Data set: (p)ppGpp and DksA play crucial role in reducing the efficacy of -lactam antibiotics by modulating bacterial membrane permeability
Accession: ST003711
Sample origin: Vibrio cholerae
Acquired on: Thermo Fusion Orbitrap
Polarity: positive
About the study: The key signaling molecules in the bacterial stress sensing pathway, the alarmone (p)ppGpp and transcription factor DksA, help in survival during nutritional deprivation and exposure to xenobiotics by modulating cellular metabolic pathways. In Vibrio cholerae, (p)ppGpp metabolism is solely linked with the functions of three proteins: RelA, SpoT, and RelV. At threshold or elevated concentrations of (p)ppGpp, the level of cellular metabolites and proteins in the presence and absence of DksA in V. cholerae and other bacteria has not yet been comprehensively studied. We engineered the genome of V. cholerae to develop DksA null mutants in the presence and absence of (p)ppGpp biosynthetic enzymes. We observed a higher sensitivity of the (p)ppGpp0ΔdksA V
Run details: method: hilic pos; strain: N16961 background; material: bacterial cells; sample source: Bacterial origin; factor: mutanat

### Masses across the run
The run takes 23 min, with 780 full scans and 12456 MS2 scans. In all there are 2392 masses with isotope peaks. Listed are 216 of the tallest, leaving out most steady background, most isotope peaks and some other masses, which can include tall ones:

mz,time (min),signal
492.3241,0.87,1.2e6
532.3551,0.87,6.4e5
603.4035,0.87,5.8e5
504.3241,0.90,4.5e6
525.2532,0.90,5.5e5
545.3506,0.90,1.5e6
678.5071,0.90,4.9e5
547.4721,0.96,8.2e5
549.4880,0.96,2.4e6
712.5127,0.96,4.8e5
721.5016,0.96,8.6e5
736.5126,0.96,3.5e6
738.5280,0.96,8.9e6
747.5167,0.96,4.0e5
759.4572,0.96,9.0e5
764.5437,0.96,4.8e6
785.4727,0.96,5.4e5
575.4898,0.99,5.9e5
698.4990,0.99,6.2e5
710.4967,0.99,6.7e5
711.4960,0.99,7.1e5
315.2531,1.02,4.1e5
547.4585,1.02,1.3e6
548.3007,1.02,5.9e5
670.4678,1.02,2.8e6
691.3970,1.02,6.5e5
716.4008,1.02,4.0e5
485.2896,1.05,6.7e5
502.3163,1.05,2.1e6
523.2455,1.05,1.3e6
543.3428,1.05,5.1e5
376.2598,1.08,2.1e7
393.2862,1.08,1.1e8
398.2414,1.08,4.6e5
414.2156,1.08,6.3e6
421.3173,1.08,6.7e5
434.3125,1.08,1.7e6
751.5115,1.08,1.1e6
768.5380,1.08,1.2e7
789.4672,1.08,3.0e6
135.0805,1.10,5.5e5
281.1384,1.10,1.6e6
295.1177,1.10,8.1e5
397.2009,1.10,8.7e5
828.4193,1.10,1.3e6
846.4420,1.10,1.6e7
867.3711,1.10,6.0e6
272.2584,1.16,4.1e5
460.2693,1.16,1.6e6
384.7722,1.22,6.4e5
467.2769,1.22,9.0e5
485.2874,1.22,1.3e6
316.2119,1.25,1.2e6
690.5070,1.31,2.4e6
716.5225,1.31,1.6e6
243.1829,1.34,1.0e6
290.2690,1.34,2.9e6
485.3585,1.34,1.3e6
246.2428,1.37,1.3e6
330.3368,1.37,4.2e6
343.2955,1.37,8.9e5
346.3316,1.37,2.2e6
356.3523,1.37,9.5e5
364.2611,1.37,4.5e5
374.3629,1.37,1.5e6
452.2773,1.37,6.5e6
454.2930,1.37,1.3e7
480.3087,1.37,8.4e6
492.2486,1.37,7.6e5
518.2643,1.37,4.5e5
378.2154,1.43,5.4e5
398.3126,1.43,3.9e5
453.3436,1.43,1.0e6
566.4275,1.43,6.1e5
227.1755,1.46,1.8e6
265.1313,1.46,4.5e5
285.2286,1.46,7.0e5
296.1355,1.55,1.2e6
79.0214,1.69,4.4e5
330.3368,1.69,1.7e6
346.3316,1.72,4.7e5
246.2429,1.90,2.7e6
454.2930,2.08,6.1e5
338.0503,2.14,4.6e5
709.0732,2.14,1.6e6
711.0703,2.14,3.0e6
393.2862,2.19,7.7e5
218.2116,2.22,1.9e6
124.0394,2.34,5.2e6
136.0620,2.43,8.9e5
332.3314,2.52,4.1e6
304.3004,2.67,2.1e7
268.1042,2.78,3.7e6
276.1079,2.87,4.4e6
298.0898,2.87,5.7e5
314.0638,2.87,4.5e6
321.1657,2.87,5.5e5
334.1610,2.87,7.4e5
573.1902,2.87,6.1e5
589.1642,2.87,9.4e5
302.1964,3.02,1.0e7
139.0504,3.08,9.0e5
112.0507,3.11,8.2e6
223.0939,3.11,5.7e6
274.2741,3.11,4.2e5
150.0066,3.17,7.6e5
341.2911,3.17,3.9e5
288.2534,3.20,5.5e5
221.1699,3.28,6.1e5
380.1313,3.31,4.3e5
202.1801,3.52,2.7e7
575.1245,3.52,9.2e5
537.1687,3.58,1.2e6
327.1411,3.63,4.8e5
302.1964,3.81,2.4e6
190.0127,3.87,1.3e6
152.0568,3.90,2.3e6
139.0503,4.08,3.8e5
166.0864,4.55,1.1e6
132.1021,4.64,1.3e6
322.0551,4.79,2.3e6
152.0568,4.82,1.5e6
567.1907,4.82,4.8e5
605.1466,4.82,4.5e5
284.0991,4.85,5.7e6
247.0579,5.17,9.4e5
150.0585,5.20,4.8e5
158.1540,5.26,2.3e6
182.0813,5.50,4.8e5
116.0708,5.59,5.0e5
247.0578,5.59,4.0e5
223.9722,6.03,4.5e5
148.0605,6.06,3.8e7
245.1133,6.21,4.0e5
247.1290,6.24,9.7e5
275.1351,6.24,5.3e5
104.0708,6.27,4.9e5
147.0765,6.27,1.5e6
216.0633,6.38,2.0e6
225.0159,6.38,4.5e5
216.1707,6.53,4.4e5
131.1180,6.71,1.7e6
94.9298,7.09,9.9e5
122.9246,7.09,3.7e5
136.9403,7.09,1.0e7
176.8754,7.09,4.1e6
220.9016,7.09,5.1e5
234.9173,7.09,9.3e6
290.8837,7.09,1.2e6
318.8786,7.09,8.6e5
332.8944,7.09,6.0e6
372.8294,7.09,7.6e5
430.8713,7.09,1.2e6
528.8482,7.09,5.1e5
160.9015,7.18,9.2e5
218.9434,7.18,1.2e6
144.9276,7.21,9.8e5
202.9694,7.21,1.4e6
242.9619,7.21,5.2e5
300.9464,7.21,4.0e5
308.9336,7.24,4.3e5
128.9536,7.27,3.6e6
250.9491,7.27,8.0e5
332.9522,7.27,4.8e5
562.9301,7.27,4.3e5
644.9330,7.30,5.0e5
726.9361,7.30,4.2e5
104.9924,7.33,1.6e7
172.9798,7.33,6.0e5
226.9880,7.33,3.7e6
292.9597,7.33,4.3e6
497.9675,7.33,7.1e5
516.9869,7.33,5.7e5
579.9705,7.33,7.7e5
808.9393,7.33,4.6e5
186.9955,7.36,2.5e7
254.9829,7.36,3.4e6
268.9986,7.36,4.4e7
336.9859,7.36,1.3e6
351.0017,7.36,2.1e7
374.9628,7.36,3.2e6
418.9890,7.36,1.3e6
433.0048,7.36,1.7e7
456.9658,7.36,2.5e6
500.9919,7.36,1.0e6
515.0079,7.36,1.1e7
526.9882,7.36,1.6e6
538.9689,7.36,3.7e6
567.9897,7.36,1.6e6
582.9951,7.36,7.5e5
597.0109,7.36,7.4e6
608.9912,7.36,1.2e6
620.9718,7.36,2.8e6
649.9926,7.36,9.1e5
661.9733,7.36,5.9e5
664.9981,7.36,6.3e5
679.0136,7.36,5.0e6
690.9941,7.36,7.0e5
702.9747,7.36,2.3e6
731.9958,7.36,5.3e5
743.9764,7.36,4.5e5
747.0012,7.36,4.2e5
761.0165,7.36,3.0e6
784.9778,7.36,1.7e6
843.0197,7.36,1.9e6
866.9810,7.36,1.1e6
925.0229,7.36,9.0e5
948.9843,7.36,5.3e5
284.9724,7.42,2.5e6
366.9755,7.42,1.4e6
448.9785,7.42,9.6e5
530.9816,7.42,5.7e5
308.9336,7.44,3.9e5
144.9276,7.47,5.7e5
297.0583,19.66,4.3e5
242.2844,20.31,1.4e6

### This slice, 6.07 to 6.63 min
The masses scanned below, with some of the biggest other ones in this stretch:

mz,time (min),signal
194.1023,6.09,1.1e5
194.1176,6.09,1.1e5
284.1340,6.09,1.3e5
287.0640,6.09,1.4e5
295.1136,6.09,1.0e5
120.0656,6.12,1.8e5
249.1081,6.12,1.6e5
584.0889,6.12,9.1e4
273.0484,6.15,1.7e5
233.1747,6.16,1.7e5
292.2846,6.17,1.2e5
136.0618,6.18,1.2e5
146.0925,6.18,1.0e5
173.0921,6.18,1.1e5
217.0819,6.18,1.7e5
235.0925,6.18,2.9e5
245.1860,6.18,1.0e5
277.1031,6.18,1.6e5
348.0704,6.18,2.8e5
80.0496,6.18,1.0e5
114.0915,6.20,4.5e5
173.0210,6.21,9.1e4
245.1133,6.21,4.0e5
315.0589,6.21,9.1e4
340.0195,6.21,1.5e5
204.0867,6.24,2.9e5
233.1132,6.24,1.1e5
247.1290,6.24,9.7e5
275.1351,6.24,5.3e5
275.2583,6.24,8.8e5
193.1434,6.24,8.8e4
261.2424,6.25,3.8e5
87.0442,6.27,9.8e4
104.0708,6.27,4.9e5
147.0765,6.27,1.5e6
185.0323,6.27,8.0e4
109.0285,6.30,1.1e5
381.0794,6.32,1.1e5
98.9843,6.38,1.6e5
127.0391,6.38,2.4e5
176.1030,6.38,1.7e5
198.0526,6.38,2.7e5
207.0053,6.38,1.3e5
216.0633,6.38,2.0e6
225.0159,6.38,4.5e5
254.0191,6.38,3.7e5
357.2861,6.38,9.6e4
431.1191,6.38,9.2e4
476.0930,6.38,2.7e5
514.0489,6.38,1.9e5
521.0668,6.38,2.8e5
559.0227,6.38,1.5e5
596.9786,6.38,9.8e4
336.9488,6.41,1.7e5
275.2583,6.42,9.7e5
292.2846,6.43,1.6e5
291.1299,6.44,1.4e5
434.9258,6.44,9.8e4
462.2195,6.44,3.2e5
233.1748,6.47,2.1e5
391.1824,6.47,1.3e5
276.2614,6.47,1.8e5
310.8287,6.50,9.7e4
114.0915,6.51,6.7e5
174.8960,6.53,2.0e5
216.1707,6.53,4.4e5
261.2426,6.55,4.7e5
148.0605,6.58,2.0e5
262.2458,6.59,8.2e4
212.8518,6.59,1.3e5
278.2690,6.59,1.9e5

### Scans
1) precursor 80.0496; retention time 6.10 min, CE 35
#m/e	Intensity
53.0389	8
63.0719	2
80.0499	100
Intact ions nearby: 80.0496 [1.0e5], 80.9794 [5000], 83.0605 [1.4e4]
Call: Composition C5H6N+; not identified further. A better scan would help confirm this.
Annotated peaks: 53.0389 = C4H5+ | 80.0499 = precursor

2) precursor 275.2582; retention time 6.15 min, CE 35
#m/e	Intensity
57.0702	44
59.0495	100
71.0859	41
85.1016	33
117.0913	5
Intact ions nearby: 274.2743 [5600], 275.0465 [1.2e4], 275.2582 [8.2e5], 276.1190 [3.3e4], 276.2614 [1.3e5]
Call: C16H35O3+; most likely C16H34O3 as [M+H]+. No structure assigned.
Annotated peaks: 57.0702 = C4H9+ | 59.0495 = C3H7O+ | 71.0859 = C5H11+ | 85.1016 = C6H13+ | 117.0913 = C6H13O2+
Structure candidates for C16H34O3 [M+H]+, most likely first: 1-(1-decoxypropan-2-yloxy)propan-2-ol, CCCCCCCCCCOCC(C)OCC(C)O 11% | CC(C)CCCC(C)CCOCC(C)OCC(C)O (in silico) 8% | not listed 81%

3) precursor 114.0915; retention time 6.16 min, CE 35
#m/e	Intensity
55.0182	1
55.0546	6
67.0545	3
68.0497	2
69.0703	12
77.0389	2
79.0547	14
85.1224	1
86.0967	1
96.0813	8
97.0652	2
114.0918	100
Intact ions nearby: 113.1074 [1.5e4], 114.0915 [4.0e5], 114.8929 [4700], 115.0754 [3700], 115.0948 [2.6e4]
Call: Composition C6H12NO+; not identified further.
Annotated peaks: 55.0182 = C3H3O+ | 55.0546 = C4H7+ | 67.0545 = C5H7+ | 68.0497 = C4H6N+ | 69.0703 = C5H9+ | 79.0547 = C6H7+ | 86.0967 = C5H12N+ | 96.0813 = C6H10N+ | 97.0652 = C6H9O+ | 114.0918 = precursor

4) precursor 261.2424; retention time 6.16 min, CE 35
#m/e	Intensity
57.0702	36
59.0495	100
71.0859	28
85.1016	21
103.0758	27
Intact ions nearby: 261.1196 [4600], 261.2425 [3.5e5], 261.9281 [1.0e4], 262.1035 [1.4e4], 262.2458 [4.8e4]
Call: C15H33O3+; most likely C15H32O3 as [M+H]+. No structure assigned. Class: Organooxygen compounds.
Annotated peaks: 57.0702 = C4H9+ | 59.0495 = C3H7O+ | 71.0859 = C5H11+ | 85.1016 = C6H13+ | 103.0758 = C5H11O2+
Structure candidates for C15H32O3 [M+H]+, most likely first: 1-[2-(2-methoxyethoxy)ethoxy]decane, CCCCCCCCCCOCCOCCOC 45% | not listed 55%

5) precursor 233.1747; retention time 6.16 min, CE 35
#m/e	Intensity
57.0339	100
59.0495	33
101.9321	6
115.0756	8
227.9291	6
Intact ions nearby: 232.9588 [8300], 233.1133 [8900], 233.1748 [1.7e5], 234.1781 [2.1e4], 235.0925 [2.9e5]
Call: C12H25O4+; most likely C12H24O4 as [M+H]+. No structure assigned.
Annotated peaks: 57.0339 = C3H5O+ | 59.0495 = C3H7O+ | 115.0756 = C6H11O2+

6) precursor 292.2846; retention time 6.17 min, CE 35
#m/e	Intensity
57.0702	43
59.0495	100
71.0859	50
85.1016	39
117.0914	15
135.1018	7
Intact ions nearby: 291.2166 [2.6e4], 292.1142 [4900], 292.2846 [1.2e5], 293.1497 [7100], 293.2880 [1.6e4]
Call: C16H38NO3+; most likely C16H34O3 as [M+NH4]+. No structure assigned.
Annotated peaks: 57.0702 = C4H9+ | 59.0495 = C3H7O+ | 71.0859 = C5H11+ | 85.1016 = C6H13+ | 117.0914 = C6H13O2+ | 135.1018 = C6H15O3+

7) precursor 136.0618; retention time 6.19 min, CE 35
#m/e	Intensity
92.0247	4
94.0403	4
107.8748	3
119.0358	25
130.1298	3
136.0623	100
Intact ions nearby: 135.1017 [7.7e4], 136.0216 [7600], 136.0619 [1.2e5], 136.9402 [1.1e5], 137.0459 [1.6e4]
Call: Composition C5H6N5+; not identified further. Possibly formed in the source.
Annotated peaks: 92.0247 = C4H2N3+ | 94.0403 = C4H4N3+ | 119.0358 = C5H3N4+ | 136.0623 = precursor

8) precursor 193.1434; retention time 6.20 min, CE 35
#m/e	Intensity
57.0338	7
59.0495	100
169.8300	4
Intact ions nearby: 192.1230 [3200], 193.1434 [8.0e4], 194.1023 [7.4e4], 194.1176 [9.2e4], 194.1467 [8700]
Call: Composition C9H21O4+; not identified further.
Annotated peaks: 57.0338 = C3H5O+ | 59.0495 = C3H7O+

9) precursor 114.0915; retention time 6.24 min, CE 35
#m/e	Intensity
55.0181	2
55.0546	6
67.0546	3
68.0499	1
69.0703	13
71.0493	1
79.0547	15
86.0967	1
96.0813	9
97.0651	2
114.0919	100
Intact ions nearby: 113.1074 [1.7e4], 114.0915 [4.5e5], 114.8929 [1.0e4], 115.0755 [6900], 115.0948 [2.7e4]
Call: Composition C6H12NO+; not identified further.
Annotated peaks: 55.0181 = C3H3O+ | 55.0546 = C4H7+ | 67.0546 = C5H7+ | 68.0499 = C4H6N+ | 69.0703 = C5H9+ | 71.0493 = C4H7O+ | 79.0547 = C6H7+ | 86.0967 = C5H12N+ | 96.0813 = C6H10N+ | 97.0651 = C6H9O+ | 114.0919 = precursor

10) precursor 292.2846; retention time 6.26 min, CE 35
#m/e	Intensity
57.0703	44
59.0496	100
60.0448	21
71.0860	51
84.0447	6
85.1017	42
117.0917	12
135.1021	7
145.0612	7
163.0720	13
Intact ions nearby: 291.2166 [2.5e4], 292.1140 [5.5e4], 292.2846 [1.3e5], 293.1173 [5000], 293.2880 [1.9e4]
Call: Composition C16H38NO3+; not identified further.
Annotated peaks: 57.0703 = C4H9+ | 59.0496 = C3H7O+ | 71.0860 = C5H11+ | 85.1017 = C6H13+ | 117.0917 = C6H13O2+ | 135.1021 = C6H15O3+

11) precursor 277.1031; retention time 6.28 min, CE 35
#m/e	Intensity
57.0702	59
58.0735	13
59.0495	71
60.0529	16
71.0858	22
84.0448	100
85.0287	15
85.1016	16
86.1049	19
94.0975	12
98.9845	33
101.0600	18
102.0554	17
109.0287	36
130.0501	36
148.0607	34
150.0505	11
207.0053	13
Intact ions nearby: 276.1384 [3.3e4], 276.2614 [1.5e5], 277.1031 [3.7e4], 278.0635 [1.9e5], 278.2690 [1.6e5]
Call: C10H17N2O7+; most likely C10H16N2O7 as [M+H]+. No structure assigned.
Annotated peaks: 57.0702 = C4H9+ | 59.0495 = C3H7O+ | 71.0858 = C5H11+ | 84.0448 = C4H6NO+ | 85.0287 = C4H5O2+ | 85.1016 = C6H13+ | 101.0600 = C5H9O2+ | 102.0554 = C4H8NO2+ | 109.0287 = C6H5O2+ | 130.0501 = C5H8NO3+ | 148.0607 = C5H10NO4+
Structure candidates for C10H16N2O7 [M+H]+, most likely first: .gamma.-Glutamyl-L-glutamic Acid, NC(CCC(=O)NC(CCC(=O)O)C(=O)O)C(=O)O 22% | Glu-glu, NC(CCC(=O)O)C(=O)NC(CCC(=O)O)C(=O)O 8% | not listed 70%

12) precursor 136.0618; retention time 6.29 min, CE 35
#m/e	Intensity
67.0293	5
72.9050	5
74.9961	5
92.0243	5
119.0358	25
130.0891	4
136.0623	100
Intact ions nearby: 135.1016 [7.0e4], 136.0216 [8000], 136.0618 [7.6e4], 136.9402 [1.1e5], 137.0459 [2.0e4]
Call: Composition C5H6N5+; not identified further. Possibly formed in the source.
Annotated peaks: 67.0293 = C3H3N2+ | 92.0243 = C4H2N3+ | 119.0358 = C5H3N4+ | 136.0623 = precursor

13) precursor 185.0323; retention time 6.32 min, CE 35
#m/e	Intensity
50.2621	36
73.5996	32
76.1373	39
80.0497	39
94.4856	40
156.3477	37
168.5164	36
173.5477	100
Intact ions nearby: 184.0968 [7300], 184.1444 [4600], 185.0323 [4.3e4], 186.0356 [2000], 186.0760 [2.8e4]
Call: Composition C5H10KN2O3+; not identified further. Another ion of the same compound would help confirm this. Much of the strong signal is not assigned to this ion.

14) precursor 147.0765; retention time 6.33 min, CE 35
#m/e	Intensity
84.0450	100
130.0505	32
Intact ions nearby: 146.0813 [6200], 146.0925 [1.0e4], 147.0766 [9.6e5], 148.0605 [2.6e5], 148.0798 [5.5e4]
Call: Putatively Glutamine (C5H10N2O3, [M+H]+): OC(=O)C(N)CCC(=N)O No standard was run, so an isomer is possible. Compound class: Organic acids and derivatives > Carboxylic acids and derivatives.
Annotated peaks: 84.0450 = C4H6NO+ | 130.0505 = C5H8NO3+

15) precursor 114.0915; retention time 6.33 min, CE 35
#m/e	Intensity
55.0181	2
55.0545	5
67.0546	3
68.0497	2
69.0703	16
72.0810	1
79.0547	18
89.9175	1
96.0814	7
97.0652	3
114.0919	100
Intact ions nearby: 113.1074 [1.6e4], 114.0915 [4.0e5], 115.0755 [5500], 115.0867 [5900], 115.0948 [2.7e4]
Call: Composition C6H12NO+; not identified further.
Annotated peaks: 55.0181 = C3H3O+ | 55.0545 = C4H7+ | 67.0546 = C5H7+ | 68.0497 = C4H6N+ | 69.0703 = C5H9+ | 72.0810 = C4H10N+ | 79.0547 = C6H7+ | 96.0814 = C6H10N+ | 97.0652 = C6H9O+ | 114.0919 = precursor

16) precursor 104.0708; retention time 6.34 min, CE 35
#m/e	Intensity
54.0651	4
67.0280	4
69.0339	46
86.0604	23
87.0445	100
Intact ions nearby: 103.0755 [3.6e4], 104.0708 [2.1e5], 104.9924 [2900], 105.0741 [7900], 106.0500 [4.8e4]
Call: Composition C4H10NO2+; not identified further.
Annotated peaks: 69.0339 = C4H5O+ | 86.0604 = C4H8NO+ | 87.0445 = C4H7O2+

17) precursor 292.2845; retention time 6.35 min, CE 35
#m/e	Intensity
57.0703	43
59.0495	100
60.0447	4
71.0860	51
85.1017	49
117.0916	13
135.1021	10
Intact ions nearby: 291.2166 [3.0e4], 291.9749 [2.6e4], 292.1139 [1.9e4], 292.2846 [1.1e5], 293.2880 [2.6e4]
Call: C16H38NO3+; most likely C16H34O3 as [M+NH4]+. No structure assigned.
Annotated peaks: 57.0703 = C4H9+ | 59.0495 = C3H7O+ | 71.0860 = C5H11+ | 85.1017 = C6H13+ | 117.0916 = C6H13O2+ | 135.1021 = C6H15O3+

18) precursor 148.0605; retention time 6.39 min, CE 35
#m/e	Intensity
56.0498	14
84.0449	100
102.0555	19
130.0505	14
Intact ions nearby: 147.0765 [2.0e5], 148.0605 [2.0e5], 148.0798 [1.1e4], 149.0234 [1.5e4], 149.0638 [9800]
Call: [M+H]+ of C5H9NO4: glutamic acid, NC(CCC(=O)O)C(=O)O. Class: Carboxylic acids and derivatives.
Annotated peaks: 56.0498 = C3H6N+ | 84.0449 = C4H6NO+ | 102.0555 = C4H8NO2+ | 130.0505 = C5H8NO3+
Structure candidates for C5H9NO4 [M+H]+, most likely first: glutamic acid, NC(CCC(=O)O)C(=O)O 94% | not listed 6%

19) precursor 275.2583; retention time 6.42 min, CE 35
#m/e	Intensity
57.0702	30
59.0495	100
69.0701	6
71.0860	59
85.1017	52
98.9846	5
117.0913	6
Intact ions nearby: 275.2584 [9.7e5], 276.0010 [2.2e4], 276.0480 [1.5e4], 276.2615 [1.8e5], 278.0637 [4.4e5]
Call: C16H35O3+; most likely C16H34O3 as [M+H]+. No structure assigned.
Annotated peaks: 57.0702 = C4H9+ | 59.0495 = C3H7O+ | 69.0701 = C5H9+ | 71.0860 = C5H11+ | 85.1017 = C6H13+ | 117.0913 = C6H13O2+
Structure candidates for C16H34O3 [M+H]+, most likely first: 1-(1-decoxypropan-2-yloxy)propan-2-ol, CCCCCCCCCCOCC(C)OCC(C)O 11% | CC(C)CCCC(C)CCOCC(C)OCC(C)O (in silico) 8% | not listed 81%

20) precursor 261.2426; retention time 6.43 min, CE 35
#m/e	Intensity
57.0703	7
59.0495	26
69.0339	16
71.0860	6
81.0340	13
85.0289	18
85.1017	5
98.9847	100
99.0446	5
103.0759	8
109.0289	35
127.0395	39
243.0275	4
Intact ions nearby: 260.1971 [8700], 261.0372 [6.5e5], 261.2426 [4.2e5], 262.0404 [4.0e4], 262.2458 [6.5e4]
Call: Composition C15H33O3+; not identified further. A better scan would help confirm this. The spectrum may be mixed.

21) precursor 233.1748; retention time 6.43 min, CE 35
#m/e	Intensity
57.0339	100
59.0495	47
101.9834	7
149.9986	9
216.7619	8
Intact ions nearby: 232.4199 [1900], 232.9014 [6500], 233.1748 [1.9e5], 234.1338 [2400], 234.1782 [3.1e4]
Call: Tentative composition C12H25O4+.
Annotated peaks: 57.0339 = C3H5O+ | 59.0495 = C3H7O+

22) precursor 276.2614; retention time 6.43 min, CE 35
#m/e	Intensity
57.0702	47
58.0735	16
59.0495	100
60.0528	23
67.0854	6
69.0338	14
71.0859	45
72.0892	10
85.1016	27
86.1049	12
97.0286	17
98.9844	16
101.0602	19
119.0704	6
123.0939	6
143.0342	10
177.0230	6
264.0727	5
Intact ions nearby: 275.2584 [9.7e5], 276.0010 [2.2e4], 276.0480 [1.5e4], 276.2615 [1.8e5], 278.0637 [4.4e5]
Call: C16H35O3+; most likely C16H34O3 as [M+H]+. No structure assigned. What was isolated is the M+1 isotope of that ion.

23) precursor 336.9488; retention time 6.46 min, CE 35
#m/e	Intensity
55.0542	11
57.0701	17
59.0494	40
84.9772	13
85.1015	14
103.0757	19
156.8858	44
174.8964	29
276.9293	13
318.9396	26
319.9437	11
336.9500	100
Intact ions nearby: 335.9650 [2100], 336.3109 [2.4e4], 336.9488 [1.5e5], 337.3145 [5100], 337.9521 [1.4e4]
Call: Neutral losses: H2O to 318.9396, C2H4O2 to 276.9293, C6H10O5 to 174.8964, C6H12O6 to 156.8858.

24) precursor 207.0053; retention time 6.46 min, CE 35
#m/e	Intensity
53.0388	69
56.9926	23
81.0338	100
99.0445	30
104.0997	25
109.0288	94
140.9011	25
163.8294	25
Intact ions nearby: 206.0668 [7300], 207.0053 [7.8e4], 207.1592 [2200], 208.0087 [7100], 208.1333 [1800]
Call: Tentative composition C6H8O6P+.
Annotated peaks: 53.0388 = C4H5+ | 81.0338 = C5H5O+ | 99.0445 = C5H7O2+ | 109.0288 = C6H5O2+
Structure candidates for C6H7O6P [M+H]+, most likely first: 4-(phosphooxymethyl)-2-furancarboxaldehyde, O=Cc1cc(COP(=O)(O)O)co1 19% | (4-formylfuran-3-yl)methyl dihydrogen phosphate, O=Cc1cocc1COP(=O)(O)O 3% | not listed 78%

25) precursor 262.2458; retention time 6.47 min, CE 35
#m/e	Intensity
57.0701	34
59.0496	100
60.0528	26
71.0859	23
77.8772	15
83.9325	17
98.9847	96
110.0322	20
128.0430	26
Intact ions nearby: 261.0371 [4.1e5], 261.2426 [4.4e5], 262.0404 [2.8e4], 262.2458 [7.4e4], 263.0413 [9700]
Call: Composition C15H33O3+; not identified further. What was isolated is the M+1 isotope of that ion.

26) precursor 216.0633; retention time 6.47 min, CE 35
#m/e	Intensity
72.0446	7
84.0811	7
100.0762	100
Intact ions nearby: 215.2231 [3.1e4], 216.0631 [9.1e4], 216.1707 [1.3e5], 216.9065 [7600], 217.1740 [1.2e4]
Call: C5H15NO6P+; most likely C5H14NO6P as [M+H]+. No structure assigned. The spectrum may be mixed.
Annotated peaks: 72.0446 = C3H6NO+ | 84.0811 = C5H10N+ | 100.0762 = C5H10NO+
Structure candidates for C5H14NO6P [M+H]+, most likely first: CC(NCCOP(=O)(O)O)C(O)O 39% | glycerol-3-phosphoethanolamine, NCCOP(=O)(O)OCC(O)CO 19% | glycerylphosphorylethanolamine, O=P(O)(O)N(CCO)CC(O)CO 3% | not listed 39%

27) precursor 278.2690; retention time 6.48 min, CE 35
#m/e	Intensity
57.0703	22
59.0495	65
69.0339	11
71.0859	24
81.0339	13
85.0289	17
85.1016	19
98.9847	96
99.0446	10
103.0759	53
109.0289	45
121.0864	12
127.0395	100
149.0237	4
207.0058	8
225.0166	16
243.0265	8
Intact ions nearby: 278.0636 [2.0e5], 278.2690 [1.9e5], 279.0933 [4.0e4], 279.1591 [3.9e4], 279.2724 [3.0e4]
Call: Tentative composition C15H36NO3+. The spectrum may be mixed.

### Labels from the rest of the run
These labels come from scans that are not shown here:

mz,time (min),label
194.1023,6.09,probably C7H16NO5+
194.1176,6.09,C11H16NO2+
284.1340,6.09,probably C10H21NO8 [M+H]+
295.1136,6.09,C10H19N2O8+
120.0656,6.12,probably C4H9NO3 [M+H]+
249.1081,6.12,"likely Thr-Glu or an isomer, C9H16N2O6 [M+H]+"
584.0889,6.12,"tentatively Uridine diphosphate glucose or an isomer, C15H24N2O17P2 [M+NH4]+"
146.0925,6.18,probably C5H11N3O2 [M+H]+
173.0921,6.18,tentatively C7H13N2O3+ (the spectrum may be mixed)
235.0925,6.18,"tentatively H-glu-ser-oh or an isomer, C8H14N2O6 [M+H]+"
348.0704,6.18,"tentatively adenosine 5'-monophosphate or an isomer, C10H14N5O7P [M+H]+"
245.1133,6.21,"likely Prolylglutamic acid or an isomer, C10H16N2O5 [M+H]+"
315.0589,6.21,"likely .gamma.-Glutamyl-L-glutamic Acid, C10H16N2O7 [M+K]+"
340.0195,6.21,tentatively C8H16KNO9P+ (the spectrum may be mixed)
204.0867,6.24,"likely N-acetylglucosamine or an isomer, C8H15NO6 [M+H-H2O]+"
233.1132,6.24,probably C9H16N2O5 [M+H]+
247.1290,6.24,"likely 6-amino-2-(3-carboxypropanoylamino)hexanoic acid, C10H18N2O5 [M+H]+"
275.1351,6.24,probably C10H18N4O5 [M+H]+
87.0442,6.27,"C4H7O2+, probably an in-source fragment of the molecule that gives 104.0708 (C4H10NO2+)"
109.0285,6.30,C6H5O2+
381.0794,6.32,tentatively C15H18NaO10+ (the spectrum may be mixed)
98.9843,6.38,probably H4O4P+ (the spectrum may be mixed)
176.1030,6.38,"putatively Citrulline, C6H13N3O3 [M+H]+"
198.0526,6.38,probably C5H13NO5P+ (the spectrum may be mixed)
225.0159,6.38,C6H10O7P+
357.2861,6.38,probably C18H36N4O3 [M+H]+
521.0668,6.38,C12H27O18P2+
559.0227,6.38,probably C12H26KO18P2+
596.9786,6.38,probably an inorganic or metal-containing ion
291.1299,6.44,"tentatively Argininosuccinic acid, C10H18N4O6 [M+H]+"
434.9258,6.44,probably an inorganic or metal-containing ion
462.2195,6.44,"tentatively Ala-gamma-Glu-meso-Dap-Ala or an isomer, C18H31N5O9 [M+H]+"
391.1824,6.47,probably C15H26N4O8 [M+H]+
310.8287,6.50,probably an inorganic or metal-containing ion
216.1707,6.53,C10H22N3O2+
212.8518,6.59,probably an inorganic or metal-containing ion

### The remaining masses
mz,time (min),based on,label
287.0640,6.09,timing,probably [M+K]+ of the molecule that gives 249.1081 (likely Thr-Glu or an isomer)
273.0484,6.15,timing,probably [M+K]+ of the molecule that gives 235.0925 (tentatively H-glu-ser-oh or an isomer)
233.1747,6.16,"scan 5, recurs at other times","probably C12H24O4 [M+H]+ (perhaps background, or a peak's tail)"
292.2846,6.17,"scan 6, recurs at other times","probably C16H34O3 [M+NH4]+ (perhaps background, or a peak's tail)"
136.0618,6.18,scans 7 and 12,C5H6N5+
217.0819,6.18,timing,probably [M+H-H2O]+ of the molecule that gives 235.0925 (tentatively H-glu-ser-oh or an isomer)
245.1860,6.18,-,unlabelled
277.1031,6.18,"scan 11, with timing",probably [M+H]+ of the molecule that gives 315.0589 (likely .gamma.-Glutamyl-L-glutamic Acid)
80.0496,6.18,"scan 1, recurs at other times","probably C5H6N+ (perhaps background, or a peak's tail)"
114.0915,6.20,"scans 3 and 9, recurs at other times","C6H12NO+ (perhaps background, or a peak's tail)"
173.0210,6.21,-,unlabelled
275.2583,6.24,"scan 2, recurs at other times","probably C16H34O3 [M+H]+ (perhaps background, or a peak's tail)"
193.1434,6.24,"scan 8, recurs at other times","C9H21O4+ (perhaps background, or a peak's tail)"
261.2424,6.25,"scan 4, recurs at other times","probably C15H32O3 [M+H]+ (perhaps background, or a peak's tail)"
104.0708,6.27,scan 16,C4H10NO2+
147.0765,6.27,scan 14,"putatively Glutamine, C5H10N2O3 [M+H]+"
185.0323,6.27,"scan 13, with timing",probably [M+K]+ of the molecule that gives 147.0765 (putatively Glutamine)
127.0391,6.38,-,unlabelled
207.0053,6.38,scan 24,tentatively C6H8O6P+
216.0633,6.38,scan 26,probably C5H14NO6P [M+H]+ (the spectrum may be mixed)
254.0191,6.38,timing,probably [M+K]+ of the molecule that gives 216.0633 (C5H14NO6P)
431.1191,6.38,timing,probably [2M+H]+ of the molecule that gives 216.0633 (C5H14NO6P)
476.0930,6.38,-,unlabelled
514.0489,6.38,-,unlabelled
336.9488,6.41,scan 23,unlabelled
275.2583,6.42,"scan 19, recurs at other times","probably C16H34O3 [M+H]+ (perhaps background, or a peak's tail)"
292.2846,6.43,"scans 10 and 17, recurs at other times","probably C16H34O3 [M+NH4]+ (perhaps background, or a peak's tail)"
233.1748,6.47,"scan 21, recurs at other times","tentatively C12H25O4+ (perhaps background, or a peak's tail)"
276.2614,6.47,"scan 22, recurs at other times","perhaps an isotope peak of C16H35O3+ (perhaps background, or a peak's tail)"
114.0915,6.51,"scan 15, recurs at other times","C6H12NO+ (perhaps background, or a peak's tail)"
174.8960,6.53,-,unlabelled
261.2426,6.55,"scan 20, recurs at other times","probably C15H33O3+ (the spectrum may be mixed) (perhaps background, or a peak's tail)"
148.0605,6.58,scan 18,"glutamic acid, C5H9NO4 [M+H]+"
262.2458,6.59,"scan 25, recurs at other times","perhaps an isotope peak of C15H33O3+ (perhaps background, or a peak's tail)"
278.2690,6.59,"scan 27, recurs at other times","tentatively C15H36NO3+ (the spectrum may be mixed) (perhaps background, or a peak's tail)"

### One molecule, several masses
- At 6.12 min, 2 masses probably come from one molecule, likely Thr-Glu or an isomer (C9H16N2O6): 249.1081 [M+H]+ and 287.0640 [M+K]+.
- At 6.18 min, 3 masses probably come from one molecule, tentatively H-glu-ser-oh or an isomer (C8H14N2O6): 235.0925 [M+H]+, 273.0484 [M+K]+ and 217.0819 [M+H-H2O]+.
- At 6.21 min, 2 masses probably come from one molecule, likely .gamma.-Glutamyl-L-glutamic Acid (C10H16N2O7): 315.0589 [M+K]+ and 277.1031 [M+H]+.
- At 6.27 min, 2 masses probably come from one molecule, putatively Glutamine (C5H10N2O3): 147.0765 [M+H]+ and 185.0323 [M+K]+.
- At 6.38 min, 3 masses probably come from one molecule, C5H14NO6P: 216.0633 [M+H]+, 254.0191 [M+K]+ and 431.1191 [2M+H]+.